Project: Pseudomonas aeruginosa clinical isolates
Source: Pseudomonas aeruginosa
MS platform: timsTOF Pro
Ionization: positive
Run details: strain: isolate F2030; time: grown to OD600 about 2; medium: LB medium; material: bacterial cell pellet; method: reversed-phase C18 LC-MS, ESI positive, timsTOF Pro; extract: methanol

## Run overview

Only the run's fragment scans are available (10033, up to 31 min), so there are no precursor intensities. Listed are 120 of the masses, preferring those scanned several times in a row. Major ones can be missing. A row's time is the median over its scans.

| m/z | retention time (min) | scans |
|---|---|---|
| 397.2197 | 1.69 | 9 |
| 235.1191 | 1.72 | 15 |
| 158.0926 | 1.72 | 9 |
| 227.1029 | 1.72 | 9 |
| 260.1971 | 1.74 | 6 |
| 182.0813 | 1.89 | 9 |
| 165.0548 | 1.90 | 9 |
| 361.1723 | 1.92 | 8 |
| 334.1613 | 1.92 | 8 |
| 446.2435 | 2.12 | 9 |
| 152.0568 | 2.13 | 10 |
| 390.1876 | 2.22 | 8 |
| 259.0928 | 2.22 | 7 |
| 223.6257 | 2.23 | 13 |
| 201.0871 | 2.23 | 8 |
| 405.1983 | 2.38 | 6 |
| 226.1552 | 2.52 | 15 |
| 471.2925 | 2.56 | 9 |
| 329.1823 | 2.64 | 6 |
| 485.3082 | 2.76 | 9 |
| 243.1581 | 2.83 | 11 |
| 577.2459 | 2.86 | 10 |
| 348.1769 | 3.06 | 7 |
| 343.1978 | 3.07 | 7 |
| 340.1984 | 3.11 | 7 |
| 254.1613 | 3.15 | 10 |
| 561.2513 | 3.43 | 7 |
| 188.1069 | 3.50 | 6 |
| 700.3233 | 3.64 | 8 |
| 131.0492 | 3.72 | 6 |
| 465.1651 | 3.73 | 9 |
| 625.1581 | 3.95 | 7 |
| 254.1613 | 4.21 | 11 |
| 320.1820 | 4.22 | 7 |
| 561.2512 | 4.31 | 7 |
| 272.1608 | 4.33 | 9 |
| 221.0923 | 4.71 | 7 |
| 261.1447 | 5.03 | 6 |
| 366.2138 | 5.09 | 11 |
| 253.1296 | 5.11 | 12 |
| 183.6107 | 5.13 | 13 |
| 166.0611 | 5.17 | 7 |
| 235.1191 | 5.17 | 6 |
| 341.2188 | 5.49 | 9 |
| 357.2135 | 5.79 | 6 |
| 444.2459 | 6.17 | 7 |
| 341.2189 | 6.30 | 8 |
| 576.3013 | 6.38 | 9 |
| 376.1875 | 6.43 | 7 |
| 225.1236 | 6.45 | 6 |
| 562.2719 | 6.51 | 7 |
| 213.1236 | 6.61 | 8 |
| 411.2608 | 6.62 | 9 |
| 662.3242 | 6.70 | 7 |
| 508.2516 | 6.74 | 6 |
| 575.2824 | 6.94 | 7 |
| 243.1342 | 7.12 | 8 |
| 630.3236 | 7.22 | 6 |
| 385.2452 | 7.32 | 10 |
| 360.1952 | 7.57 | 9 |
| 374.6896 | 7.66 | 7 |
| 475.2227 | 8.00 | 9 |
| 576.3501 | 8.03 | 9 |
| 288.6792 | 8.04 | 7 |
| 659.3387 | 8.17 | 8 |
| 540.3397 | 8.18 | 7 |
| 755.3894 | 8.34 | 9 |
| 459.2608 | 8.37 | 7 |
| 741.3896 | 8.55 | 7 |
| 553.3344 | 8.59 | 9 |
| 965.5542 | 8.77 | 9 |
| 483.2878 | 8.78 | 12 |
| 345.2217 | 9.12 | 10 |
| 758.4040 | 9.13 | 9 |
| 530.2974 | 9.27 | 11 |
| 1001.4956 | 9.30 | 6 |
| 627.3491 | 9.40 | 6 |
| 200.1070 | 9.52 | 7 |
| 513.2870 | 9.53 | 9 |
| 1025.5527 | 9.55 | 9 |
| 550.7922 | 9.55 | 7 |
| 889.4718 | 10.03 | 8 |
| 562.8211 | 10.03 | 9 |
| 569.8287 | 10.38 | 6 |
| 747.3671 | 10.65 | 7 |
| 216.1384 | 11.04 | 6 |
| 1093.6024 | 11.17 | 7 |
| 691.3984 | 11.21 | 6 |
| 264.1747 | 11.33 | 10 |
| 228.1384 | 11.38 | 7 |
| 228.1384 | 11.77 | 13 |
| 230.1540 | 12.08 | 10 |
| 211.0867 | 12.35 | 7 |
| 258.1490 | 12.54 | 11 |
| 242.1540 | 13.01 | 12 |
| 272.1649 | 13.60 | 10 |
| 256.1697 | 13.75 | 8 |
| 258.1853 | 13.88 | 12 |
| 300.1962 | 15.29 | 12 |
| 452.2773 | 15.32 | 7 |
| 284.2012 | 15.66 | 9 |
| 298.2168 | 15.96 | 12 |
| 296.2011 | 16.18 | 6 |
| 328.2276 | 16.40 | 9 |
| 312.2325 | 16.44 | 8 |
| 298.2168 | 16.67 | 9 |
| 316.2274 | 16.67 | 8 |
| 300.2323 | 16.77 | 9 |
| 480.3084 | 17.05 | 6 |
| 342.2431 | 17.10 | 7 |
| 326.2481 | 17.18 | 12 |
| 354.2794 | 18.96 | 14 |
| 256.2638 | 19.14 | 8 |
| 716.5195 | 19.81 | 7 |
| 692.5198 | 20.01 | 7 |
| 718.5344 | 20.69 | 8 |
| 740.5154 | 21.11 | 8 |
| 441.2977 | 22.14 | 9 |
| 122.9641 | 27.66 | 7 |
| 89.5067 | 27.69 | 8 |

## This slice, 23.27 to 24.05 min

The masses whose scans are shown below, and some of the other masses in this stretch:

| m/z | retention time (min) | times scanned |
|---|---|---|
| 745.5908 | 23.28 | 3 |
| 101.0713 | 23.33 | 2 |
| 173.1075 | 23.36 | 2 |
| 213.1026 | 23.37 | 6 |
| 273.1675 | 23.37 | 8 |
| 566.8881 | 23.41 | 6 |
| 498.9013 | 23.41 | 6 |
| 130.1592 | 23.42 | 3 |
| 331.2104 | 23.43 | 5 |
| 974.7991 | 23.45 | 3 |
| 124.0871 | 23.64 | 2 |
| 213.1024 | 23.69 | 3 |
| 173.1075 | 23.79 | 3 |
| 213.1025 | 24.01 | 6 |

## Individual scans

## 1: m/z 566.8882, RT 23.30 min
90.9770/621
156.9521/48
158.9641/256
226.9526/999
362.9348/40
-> Likely salt cluster ion.

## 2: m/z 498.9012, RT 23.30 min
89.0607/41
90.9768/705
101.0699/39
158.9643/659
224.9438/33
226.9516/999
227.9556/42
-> Likely salt cluster ion.

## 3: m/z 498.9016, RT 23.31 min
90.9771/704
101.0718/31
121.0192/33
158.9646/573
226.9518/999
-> Likely salt cluster ion.

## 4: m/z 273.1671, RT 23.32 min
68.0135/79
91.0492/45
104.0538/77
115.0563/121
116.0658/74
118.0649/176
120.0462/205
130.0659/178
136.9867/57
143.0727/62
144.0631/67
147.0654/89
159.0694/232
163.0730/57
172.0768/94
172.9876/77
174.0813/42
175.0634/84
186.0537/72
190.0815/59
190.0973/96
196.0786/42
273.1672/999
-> By mass alone: 118.0649 C8H8N+, 68.0135 C3H2NO+. Formula: undetermined. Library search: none.

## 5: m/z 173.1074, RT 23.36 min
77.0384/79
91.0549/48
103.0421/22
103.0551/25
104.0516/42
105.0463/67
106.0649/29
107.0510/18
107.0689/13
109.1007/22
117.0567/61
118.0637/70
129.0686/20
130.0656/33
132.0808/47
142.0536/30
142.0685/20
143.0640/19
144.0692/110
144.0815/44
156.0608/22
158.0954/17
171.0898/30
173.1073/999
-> The ion is C11H13N2+.
Annotated peaks:
77.0384 = C6H5+
91.0549 = C7H7+
103.0421 = C7H5N+•
103.0551 = C8H7+
106.0649 = C7H8N+
117.0567 = C8H7N+•
130.0656 = C9H8N+
132.0808 = C9H10N+
144.0692 = C9H8N2+•
144.0815 = C10H10N+
173.1073 = C11H13N2+ (precursor)

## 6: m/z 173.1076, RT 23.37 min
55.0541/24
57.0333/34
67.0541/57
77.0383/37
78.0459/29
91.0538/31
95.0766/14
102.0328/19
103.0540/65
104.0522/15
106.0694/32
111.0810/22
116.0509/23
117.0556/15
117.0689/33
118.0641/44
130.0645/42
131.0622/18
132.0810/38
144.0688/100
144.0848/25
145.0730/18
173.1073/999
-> The ion is C11H13N2+.
Annotated peaks:
55.0541 = C4H7+
67.0541 = C5H7+
77.0383 = C6H5+
78.0459 = C6H6+•
91.0538 = C7H7+
103.0540 = C8H7+
130.0645 = C9H8N+
132.0810 = C9H10N+
144.0688 = C9H8N2+•
173.1073 = C11H13N2+ (precursor)

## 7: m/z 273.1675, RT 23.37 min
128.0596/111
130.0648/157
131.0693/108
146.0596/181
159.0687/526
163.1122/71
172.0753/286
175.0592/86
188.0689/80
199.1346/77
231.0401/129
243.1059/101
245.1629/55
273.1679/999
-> Formula: undetermined. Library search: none.

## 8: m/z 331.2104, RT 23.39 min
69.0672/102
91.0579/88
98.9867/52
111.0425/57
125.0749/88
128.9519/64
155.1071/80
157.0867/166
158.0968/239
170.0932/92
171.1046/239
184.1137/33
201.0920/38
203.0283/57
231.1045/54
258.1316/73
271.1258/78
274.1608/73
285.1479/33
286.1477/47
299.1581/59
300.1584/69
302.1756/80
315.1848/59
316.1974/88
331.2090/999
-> By mass alone: 155.1071 C9H15O2+. Formula: undetermined. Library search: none.

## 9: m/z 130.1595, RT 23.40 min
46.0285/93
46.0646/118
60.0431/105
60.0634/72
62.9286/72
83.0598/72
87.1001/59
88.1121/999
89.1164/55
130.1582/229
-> The ion is C8H20N+.
Annotated peaks:
46.0646 = C2H8N+
88.1121 = C5H14N+
130.1582 = C8H20N+ (precursor)

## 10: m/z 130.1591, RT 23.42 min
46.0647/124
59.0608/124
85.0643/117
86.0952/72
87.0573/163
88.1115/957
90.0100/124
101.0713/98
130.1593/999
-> The ion is C8H20N+. Likely class: Organonitrogen compounds.
Annotated peaks:
46.0647 = C2H8N+
88.1115 = C5H14N+
130.1593 = C8H20N+ (precursor)

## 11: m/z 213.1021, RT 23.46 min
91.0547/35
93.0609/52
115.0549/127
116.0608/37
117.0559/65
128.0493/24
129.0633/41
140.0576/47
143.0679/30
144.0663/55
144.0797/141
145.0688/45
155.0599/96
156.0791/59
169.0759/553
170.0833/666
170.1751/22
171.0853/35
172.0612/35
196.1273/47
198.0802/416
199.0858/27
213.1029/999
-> [M+H]+ of Harmine (C13H12N2O); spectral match. COc1ccc2c(c1)[nH]c1c(C)nccc12.
Annotated peaks:
115.0549 = C9H7+
128.0493 = C9H6N+
155.0599 = C10H7N2+
169.0759 = C11H9N2+
170.0833 = C11H10N2+•
213.1029 = C13H13N2O+ (precursor)

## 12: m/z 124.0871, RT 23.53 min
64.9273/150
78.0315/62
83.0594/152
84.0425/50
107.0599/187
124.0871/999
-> The ion is C6H10N3+.
Annotated peaks:
83.0594 = C4H7N2+
107.0599 = C6H7N2+
124.0871 = C6H10N3+ (precursor)

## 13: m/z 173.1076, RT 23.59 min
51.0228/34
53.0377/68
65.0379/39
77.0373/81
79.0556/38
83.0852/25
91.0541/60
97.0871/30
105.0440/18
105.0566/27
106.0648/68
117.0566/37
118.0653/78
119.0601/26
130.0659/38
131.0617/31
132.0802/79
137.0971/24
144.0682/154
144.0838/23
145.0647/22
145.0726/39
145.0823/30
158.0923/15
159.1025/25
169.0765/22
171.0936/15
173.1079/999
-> The ion is C11H13N2+.
Annotated peaks:
51.0228 = C4H3+
53.0377 = C4H5+
65.0379 = C5H5+
91.0541 = C7H7+
105.0440 = C6H5N2+
105.0566 = C7H7N+•
106.0648 = C7H8N+
117.0566 = C8H7N+•
118.0653 = C8H8N+
119.0601 = C7H7N2+
130.0659 = C9H8N+
132.0802 = C9H10N+
144.0682 = C9H8N2+•
173.1079 = C11H13N2+ (precursor)

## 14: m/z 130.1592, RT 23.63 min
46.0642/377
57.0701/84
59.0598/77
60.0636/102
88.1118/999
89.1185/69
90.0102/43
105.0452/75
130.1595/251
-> The ion is C8H20N+. Likely class: Organonitrogen compounds.
Annotated peaks:
46.0642 = C2H8N+
57.0701 = C4H9+
88.1118 = C5H14N+
130.1595 = C8H20N+ (precursor)

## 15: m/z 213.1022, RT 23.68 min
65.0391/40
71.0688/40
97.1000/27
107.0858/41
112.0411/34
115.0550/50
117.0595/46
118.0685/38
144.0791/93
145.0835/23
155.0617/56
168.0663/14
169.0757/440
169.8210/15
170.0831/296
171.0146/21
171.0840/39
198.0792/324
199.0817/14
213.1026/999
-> C13H12N2O, seen as [M+H]+. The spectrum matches Harmine, COc1ccc2c(c1)[nH]c1c(C)nccc12 (MSI level 2). Class: Harmala alkaloids.
Annotated peaks:
115.0550 = C9H7+
169.0757 = C11H9N2+
170.0831 = C11H10N2+•
198.0792 = C12H10N2O+•
213.1026 = C13H13N2O+ (precursor)

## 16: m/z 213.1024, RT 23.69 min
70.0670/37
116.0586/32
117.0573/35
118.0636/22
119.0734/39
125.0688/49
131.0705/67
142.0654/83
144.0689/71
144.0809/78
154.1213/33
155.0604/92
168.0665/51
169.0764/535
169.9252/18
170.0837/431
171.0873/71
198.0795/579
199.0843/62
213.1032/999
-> C13H12N2O, [M+H]+: Harmine or an isomer (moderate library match). COc1ccc2c(c1)[nH]c1c(C)nccc12.
Annotated peaks:
142.0654 = C10H8N+
144.0809 = C10H10N+
155.0604 = C10H7N2+
169.0764 = C11H9N2+
170.0837 = C11H10N2+•
198.0795 = C12H10N2O+•
213.1032 = C13H13N2O+ (precursor)

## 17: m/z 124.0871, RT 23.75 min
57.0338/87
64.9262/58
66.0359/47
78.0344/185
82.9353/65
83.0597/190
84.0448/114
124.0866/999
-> The ion is C6H10N3+.
Annotated peaks:
78.0344 = C5H4N+
83.0597 = C4H7N2+
124.0866 = C6H10N3+ (precursor)

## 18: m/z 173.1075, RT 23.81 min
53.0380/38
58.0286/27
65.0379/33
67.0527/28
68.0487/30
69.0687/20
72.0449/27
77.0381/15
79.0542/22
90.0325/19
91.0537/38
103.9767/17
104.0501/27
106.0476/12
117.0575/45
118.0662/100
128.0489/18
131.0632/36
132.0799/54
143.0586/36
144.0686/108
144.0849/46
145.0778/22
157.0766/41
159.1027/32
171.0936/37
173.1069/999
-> The ion is C11H13N2+. Likely class: Diazanaphthalenes.
Annotated peaks:
53.0380 = C4H5+
65.0379 = C5H5+
68.0487 = C4H6N+
77.0381 = C6H5+
79.0542 = C6H7+
91.0537 = C7H7+
104.0501 = C7H6N+
117.0575 = C8H7N+•
128.0489 = C9H6N+
132.0799 = C9H10N+
144.0686 = C9H8N2+•
157.0766 = C10H9N2+
173.1069 = C11H13N2+ (precursor)

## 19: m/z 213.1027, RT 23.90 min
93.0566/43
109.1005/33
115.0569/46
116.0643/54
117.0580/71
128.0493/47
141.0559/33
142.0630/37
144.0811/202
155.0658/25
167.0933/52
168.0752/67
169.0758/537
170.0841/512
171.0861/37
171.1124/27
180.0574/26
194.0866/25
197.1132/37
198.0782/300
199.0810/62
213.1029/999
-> Level 2: Harmine | C13H12N2O | [M+H]+ | COc1ccc2c(c1)[nH]c1c(C)nccc12.
Annotated peaks:
128.0493 = C9H6N+
144.0811 = C10H10N+
169.0758 = C11H9N2+
170.0841 = C11H10N2+•
198.0782 = C12H10N2O+•
213.1029 = C13H13N2O+ (precursor)

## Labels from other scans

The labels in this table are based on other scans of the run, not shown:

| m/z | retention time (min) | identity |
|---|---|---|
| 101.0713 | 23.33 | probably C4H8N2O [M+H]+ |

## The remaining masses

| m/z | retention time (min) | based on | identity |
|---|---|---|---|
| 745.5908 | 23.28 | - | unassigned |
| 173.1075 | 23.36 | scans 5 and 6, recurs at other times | C11H13N2+ (perhaps background, or a peak's tail) |
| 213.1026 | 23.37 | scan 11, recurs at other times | putatively Harmine, C13H12N2O [M+H]+ (perhaps background, or a peak's tail) |
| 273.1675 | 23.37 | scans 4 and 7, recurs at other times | unassigned (perhaps background, or a peak's tail) |
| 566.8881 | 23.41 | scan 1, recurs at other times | probably a salt cluster ion (perhaps background, or a peak's tail) |
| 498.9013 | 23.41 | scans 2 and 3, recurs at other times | probably a salt cluster ion (perhaps background, or a peak's tail) |
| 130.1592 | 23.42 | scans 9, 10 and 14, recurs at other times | C8H20N+ (perhaps background, or a peak's tail) |
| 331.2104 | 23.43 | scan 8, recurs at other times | unassigned (perhaps background, or a peak's tail) |
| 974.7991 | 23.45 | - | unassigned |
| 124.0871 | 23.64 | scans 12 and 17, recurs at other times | C6H10N3+ (perhaps background, or a peak's tail) |
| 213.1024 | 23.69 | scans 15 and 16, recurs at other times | putatively Harmine, C13H12N2O [M+H]+ (perhaps background, or a peak's tail) |
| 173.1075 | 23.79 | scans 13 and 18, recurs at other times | C11H13N2+ (perhaps background, or a peak's tail) |
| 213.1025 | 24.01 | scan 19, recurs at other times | putatively Harmine, C13H12N2O [M+H]+ (perhaps background, or a peak's tail) |